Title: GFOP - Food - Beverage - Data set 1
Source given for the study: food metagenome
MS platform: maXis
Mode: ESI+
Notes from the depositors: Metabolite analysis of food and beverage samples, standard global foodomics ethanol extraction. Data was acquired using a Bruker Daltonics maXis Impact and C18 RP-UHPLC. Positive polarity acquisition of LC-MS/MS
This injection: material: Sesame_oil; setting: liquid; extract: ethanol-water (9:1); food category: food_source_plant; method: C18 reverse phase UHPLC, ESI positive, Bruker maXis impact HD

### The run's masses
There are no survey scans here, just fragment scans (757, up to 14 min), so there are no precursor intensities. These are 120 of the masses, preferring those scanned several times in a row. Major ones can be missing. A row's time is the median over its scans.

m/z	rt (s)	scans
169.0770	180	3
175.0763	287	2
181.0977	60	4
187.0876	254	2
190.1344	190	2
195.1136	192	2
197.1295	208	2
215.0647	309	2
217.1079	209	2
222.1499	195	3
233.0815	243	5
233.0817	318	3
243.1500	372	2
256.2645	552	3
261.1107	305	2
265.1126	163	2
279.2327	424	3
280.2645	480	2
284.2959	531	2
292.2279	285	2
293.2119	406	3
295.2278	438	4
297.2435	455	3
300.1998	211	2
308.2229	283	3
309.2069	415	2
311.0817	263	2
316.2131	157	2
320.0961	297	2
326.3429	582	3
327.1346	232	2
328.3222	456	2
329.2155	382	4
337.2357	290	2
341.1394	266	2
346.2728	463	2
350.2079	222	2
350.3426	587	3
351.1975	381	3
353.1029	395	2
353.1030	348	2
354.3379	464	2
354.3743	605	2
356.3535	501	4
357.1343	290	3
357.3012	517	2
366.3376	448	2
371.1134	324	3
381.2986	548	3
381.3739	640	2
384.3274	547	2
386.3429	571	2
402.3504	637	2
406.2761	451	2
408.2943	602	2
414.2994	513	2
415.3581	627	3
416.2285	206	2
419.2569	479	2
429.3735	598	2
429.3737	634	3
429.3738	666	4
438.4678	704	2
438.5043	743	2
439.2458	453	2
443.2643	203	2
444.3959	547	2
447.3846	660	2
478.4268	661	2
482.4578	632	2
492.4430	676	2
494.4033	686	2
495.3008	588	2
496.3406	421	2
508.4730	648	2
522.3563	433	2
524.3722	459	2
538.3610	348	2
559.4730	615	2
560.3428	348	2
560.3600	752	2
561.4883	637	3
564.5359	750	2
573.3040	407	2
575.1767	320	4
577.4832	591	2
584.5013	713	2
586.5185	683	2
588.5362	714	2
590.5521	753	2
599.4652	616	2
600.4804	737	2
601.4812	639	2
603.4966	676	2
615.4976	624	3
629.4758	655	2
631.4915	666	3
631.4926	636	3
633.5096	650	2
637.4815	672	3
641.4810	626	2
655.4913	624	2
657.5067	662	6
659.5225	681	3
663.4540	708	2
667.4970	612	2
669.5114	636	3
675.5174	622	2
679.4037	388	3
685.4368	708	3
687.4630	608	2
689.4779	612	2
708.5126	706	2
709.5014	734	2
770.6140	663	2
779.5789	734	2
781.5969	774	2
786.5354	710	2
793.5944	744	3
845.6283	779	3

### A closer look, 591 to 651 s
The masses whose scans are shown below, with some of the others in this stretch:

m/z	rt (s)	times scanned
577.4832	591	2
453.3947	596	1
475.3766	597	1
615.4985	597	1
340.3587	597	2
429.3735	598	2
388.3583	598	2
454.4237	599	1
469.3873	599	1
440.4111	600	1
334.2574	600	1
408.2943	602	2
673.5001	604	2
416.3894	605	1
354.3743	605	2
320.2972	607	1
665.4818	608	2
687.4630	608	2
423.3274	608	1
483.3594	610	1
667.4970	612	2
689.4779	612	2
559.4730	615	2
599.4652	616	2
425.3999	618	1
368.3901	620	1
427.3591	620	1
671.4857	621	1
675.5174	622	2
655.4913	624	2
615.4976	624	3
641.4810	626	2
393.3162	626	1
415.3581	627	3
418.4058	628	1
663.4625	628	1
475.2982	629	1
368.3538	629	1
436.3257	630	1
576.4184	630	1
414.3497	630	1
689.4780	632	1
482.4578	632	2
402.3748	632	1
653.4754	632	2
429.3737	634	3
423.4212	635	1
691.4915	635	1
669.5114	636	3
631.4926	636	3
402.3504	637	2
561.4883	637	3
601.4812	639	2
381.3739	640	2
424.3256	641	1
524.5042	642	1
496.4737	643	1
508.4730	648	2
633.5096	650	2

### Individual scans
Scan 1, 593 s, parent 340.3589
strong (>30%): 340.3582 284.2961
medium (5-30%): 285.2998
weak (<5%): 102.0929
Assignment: Ion C22H46NO+, likely [M+H]+ of C22H45NO; structure open. (p = 0.96). Likely class: Fatty Acyls.
Peaks:
m/z 284.2961 C18H38NO+ (C4H8 lost)
m/z 340.3582 C22H46NO+ precursor
Chance of each structure for C22H45NO [M+H]+:
N-butyloctadecanamide, CCCCCCCCCCCCCCCCCC(=O)NCCCC 0.23
none of these 0.77

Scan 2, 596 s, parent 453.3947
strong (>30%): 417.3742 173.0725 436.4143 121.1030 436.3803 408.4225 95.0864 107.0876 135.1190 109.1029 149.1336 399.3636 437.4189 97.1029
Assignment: Tentative composition C28H53O4+. Some main peaks are unassigned, so the spectrum may be mixed.

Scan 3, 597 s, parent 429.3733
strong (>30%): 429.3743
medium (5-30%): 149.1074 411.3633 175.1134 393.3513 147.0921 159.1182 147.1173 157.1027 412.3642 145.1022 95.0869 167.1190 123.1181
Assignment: Ion C29H49O2+, likely [M+H]+ of C29H48O2; structure open. (p = 0.82). Likely class: Steroids and steroid derivatives.
Peaks:
m/z 95.0869 C7H11+
m/z 123.1181 C9H15+
m/z 145.1022 C11H13+
m/z 147.1173 C11H15+
m/z 157.1027 C12H13+
m/z 159.1182 C12H15+
m/z 175.1134 C12H15O+
m/z 411.3633 C29H47O+ (H2O lost)
m/z 429.3743 C29H49O2+ precursor

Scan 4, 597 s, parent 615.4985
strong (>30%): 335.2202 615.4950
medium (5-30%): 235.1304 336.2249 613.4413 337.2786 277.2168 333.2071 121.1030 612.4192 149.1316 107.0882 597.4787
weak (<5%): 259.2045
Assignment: Composition C39H67O5+; not identified further. This scan alone may not settle the call.

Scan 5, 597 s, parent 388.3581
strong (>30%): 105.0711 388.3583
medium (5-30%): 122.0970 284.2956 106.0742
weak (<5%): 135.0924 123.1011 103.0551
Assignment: [M+H]+ of C26H45NO; a weak lead is N-(2-phenylethyl)octadecanamide, CCCCCCCCCCCCCCCCCC(=O)NCCc1ccccc1 or something close to it. The candidate was generated in silico. (p = 0.68). Likely class: Fatty Acyls.
Peaks:
m/z 105.0711 C8H9+
m/z 122.0970 C8H12N+
m/z 284.2956 C18H38NO+
m/z 388.3583 C26H46NO+ precursor

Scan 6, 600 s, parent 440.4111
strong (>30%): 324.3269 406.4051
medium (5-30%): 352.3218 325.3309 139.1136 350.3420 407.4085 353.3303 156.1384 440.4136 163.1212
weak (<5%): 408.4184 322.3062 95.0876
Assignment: Ion C27H54NO3+, likely [M+H]+ of C27H53NO3; structure open. (p = 0.81).
Peaks:
m/z 139.1136 C9H15O+
m/z 156.1384 C9H18NO+
m/z 324.3269 C21H42NO+
m/z 350.3420 C23H44NO+ (C4H10O2 lost)
m/z 352.3218 C22H42NO2+ (C5H12O lost)
m/z 440.4136 C27H54NO3+ precursor

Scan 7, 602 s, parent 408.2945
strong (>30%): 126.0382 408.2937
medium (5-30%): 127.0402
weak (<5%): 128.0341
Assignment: Ion C24H42NO2S+, likely [M+H]+ of C24H41NO2S; structure open. (p = 0.82).
Peaks:
m/z 126.0382 C6H8NS+
m/z 408.2937 C24H42NO2S+ precursor

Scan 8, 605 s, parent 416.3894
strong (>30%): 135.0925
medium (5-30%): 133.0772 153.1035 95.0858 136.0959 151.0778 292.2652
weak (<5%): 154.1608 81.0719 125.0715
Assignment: Tentative composition C28H50NO+. This spectrum alone may not be enough to confirm it. Some main peaks are unassigned, so the spectrum may be mixed.

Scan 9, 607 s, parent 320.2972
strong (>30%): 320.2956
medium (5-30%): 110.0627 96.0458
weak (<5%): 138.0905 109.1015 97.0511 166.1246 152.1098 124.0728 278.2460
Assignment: Ion C21H38NO+, likely [M+H]+ of C21H37NO; structure open.

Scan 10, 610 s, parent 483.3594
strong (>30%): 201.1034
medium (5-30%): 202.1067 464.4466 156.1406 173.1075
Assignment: Tentative composition C30H47N2O3+. (p = 0.70).
Peaks:
m/z 173.1075 C11H13N2+
m/z 201.1034 C12H13N2O+

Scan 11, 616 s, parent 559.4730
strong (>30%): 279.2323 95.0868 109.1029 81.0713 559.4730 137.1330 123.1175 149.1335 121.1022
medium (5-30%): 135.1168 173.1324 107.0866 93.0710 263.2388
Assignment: Tentative composition C36H63O4+. (p = 0.82).
Peaks:
m/z 81.0713 C6H9+
m/z 93.0710 C7H9+
m/z 95.0868 C7H11+
m/z 107.0866 C8H11+
m/z 109.1029 C8H13+
m/z 121.1022 C9H13+
m/z 123.1175 C9H15+
m/z 135.1168 C10H15+
m/z 137.1330 C10H17+
m/z 149.1335 C11H17+
m/z 263.2388 C18H31O+
m/z 279.2323 C18H31O2+
m/z 559.4730 C36H63O4+ precursor

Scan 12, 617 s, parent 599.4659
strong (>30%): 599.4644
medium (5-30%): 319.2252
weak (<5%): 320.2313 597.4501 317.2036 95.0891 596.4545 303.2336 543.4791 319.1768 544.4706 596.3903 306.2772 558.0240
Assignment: Ion C36H64NaO5+, likely [M+Na]+ of C36H64O5; structure open. This ion alone may not settle the call. (p = 0.82).
Peaks:
m/z 319.2252 C18H32NaO3+
m/z 599.4644 C36H64NaO5+ precursor

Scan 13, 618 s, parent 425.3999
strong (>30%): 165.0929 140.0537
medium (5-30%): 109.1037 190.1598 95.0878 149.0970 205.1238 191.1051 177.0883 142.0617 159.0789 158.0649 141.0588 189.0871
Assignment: By mass alone: 142.0617 C5H8N3O2+.

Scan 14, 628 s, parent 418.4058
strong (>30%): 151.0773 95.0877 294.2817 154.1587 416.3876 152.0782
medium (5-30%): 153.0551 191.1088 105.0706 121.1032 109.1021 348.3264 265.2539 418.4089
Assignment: By mass alone: 151.0773 C9H11O2+, 109.1021 C8H13+, 105.0706 C8H9+.

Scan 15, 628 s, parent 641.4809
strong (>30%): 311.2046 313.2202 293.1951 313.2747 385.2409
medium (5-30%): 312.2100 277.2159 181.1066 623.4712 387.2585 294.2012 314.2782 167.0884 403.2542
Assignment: Tentative composition C37H69O6S+. (p = 0.58).
Peaks:
m/z 181.1066 C11H17S+
m/z 293.1951 C18H29OS+
m/z 313.2747 C19H37O3+
m/z 385.2409 C21H37O4S+
m/z 387.2585 C21H39O4S+
m/z 403.2542 C21H39O5S+
m/z 623.4712 C37H67O5S+ (H2O lost)
Chance of each structure for C37H68O6S [M+H]+:
CCCCCCCCCCCCCCCC(=O)OC(CO)COC(=O)CCCCCCCC1SC1CC1OC1CCCCC (in silico) 0.07
CCCCCCCCCCCCCCCC(=O)OCC(CO)OC(=O)CCCCCCCC1SC1CC1OC1CCCCC (in silico) 0.03
none of these 0.90

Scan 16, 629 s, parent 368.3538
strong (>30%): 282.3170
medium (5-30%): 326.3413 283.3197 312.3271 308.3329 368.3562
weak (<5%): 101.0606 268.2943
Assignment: Composition C23H46NO2+; not identified further. (p = 0.99).
Peaks:
m/z 101.0606 C5H9O2+
m/z 282.3170 C19H40N+ (C4H6O2 lost)
m/z 308.3329 C21H42N+ (C2H4O2 lost)
m/z 312.3271 C20H42NO+ (C3H4O lost)
m/z 368.3562 C23H46NO2+ precursor

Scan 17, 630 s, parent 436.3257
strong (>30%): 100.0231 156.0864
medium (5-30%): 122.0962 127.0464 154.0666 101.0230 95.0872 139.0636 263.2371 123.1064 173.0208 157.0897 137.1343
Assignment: By mass alone: 137.1343 C10H17+, 95.0872 C7H11+.

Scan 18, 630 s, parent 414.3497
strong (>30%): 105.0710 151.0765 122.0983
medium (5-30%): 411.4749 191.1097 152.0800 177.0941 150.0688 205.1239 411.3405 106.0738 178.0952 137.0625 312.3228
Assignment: By mass alone: 122.0983 C8H12N+, 105.0710 C8H9+.

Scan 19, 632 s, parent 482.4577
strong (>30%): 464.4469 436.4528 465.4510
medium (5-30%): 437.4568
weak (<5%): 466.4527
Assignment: Ion C30H60NO3+, likely [M+H]+ of C30H59NO3; structure open. (p = 0.99). Likely class: Fatty Acyls.
Peaks:
m/z 436.4528 C29H58NO+ (CH2O2 lost)
m/z 464.4469 C30H58NO2+ (H2O lost)

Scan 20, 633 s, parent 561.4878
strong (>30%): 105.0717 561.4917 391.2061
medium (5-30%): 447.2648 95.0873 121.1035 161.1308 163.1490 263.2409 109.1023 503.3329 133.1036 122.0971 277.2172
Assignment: Tentative composition C36H65O4+. (p = 0.90).
Peaks:
m/z 95.0873 C7H11+
m/z 105.0717 C8H9+
m/z 109.1023 C8H13+
m/z 163.1490 C12H19+
m/z 277.2172 C18H29O2+
m/z 561.4917 C36H65O4+ precursor

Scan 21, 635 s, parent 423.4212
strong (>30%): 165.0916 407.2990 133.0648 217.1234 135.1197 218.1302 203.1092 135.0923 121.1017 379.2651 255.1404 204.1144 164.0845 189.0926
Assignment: By mass alone: 135.0923 C8H11N2+, 121.1017 C9H13+.

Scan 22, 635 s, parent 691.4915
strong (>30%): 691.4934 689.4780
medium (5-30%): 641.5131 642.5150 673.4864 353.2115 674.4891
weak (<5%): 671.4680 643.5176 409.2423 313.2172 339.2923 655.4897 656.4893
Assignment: Tentative composition C39H72KO7+. This ion alone may not settle the call.

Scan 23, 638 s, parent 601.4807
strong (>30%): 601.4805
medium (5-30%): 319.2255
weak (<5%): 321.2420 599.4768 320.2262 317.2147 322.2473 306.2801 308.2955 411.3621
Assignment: Formula candidates: C33H65N2O7+, score 0.31.

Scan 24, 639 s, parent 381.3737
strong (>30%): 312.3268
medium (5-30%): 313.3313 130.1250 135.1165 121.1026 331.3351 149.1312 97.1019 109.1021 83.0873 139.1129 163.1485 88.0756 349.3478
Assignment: By mass alone: 121.1026 C9H13+, 109.1021 C8H13+, 97.1019 C7H13+, 88.0756 C4H10NO+.

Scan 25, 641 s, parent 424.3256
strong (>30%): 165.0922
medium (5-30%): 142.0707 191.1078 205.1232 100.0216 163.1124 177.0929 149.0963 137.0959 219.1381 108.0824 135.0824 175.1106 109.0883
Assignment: Formula candidates: C25H46NO2S+, score 0.71. The first would be C25H45NO2S as [M+H]+. Under C25H46NO2S+: fragment formulas: 219.1381 C14H19O2+, 205.1232 C13H17O2+, 191.1078 C12H15O2+, 177.0929 C11H13O2+, 165.0922 C10H13O2+, 163.1124 C11H15O+, 149.0963 C10H13O+, 135.0824 C9H11O+, 108.0824 C7H10N+, 100.0216 C4H6NS+.

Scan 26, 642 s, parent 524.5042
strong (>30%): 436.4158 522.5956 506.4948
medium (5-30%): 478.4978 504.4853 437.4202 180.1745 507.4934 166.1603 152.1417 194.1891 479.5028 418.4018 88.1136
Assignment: Tentative composition C33H66NO3+.

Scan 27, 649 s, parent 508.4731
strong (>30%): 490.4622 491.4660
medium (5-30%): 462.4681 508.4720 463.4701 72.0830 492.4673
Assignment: Mass differences fit H2O to 490.4622, CH2O2 to 462.4681.

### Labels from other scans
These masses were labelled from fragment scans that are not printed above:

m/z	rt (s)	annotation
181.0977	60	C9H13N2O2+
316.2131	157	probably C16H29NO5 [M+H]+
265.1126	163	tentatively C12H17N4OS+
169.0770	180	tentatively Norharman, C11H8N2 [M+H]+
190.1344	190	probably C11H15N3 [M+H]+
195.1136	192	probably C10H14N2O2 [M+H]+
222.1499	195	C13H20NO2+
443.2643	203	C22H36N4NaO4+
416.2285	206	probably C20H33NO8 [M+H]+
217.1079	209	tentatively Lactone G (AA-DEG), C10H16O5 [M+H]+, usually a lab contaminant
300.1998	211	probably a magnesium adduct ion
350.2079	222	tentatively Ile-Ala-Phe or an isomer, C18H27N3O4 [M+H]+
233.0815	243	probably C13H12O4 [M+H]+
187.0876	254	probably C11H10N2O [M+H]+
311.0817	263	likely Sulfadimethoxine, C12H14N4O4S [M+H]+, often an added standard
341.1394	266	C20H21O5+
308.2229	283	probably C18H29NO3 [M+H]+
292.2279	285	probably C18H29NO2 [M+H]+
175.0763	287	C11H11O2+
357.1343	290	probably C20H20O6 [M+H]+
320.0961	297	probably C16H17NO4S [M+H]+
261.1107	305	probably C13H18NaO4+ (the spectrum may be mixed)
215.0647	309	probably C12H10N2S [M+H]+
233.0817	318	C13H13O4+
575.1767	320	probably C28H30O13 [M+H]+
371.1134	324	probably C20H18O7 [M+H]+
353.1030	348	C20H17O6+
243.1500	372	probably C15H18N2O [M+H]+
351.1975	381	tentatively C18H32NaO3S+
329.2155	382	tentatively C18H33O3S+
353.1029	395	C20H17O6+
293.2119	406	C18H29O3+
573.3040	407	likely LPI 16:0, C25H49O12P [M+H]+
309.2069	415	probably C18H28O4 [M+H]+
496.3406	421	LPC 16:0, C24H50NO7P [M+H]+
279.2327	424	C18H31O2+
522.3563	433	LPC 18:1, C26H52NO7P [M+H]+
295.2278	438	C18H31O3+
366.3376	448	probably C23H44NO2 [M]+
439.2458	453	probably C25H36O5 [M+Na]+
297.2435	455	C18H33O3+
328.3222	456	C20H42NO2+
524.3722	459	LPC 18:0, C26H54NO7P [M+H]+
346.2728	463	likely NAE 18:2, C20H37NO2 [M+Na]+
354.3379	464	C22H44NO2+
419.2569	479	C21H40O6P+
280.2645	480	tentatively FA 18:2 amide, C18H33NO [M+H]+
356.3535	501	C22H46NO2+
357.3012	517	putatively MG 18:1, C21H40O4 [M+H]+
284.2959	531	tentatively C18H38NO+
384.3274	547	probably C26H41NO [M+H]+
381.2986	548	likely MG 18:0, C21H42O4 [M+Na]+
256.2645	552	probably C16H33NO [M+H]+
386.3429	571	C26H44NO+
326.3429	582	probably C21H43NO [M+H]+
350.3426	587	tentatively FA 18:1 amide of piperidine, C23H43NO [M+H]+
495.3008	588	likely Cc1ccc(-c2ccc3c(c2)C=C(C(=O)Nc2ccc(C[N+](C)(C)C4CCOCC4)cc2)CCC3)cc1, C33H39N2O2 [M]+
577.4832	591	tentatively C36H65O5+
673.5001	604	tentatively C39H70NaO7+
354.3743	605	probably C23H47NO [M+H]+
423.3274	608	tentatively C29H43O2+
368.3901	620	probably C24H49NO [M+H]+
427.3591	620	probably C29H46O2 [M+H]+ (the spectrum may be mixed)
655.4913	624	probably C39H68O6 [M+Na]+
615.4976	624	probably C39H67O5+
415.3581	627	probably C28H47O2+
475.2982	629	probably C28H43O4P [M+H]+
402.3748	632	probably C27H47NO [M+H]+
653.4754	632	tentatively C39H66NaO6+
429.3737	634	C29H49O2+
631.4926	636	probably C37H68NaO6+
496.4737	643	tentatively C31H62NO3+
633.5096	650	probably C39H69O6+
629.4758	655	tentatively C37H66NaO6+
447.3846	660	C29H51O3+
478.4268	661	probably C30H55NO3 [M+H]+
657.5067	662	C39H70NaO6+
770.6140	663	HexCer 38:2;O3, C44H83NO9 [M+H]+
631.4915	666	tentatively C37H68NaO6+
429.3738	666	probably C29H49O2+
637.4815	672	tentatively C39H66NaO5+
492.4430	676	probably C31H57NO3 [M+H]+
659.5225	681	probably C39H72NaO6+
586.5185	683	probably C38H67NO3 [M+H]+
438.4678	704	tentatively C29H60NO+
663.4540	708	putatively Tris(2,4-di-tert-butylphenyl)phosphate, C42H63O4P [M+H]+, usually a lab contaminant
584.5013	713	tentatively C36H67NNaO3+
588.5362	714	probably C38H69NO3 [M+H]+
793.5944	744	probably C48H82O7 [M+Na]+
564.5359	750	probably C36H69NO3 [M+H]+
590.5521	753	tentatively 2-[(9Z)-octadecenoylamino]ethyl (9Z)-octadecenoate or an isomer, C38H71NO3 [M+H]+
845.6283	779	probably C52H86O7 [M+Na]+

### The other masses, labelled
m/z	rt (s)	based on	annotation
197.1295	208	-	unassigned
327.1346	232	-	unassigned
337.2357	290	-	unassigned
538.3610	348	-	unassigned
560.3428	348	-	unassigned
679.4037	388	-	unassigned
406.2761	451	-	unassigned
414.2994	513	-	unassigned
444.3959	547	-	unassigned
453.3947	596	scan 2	tentatively C28H53O4+ (the spectrum may be mixed)
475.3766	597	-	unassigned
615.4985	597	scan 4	probably C39H67O5+
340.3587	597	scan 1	probably C22H45NO [M+H]+
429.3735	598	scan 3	probably C29H48O2 [M+H]+
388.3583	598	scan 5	tentatively N-(2-phenylethyl)octadecanamide or an isomer, C26H45NO [M+H]+
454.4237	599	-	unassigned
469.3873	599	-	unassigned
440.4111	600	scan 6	probably C27H53NO3 [M+H]+
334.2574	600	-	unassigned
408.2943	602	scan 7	probably C24H41NO2S [M+H]+
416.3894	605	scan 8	tentatively C28H50NO+ (the spectrum may be mixed)
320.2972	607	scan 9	probably C21H37NO [M+H]+
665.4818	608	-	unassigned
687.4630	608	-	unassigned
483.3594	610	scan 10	tentatively C30H47N2O3+
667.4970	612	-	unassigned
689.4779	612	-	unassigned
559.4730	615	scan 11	tentatively C36H63O4+
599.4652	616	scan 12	probably C36H64O5 [M+Na]+
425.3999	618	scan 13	unassigned
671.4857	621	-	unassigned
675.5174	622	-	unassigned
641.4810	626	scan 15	tentatively C37H69O6S+
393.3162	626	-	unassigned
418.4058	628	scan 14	unassigned
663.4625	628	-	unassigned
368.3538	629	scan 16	C23H46NO2+
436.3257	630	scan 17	unassigned
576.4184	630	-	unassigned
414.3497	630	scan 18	unassigned
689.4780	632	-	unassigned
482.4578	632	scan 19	probably C30H59NO3 [M+H]+
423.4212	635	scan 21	unassigned
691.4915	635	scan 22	tentatively C39H72KO7+
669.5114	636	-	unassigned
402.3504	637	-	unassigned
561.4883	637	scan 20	tentatively C36H65O4+
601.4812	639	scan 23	unassigned
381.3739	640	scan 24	unassigned
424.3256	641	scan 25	unassigned
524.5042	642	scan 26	tentatively C33H66NO3+
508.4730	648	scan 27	unassigned
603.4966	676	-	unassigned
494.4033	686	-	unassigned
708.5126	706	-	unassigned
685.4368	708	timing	probably [M+Na]+ of the molecule that gives 663.4540 (putatively Tris(2,4-di-tert-butylphenyl)phosphate), usually a lab contaminant
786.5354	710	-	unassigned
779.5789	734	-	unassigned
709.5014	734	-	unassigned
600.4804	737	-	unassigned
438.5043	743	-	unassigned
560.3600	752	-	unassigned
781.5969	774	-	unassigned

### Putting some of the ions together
- At 708 s, 2 masses probably come from one molecule, putatively Tris(2,4-di-tert-butylphenyl)phosphate (C42H63O4P), usually a lab contaminant: 663.4540 [M+H]+ and 685.4368 [M+Na]+.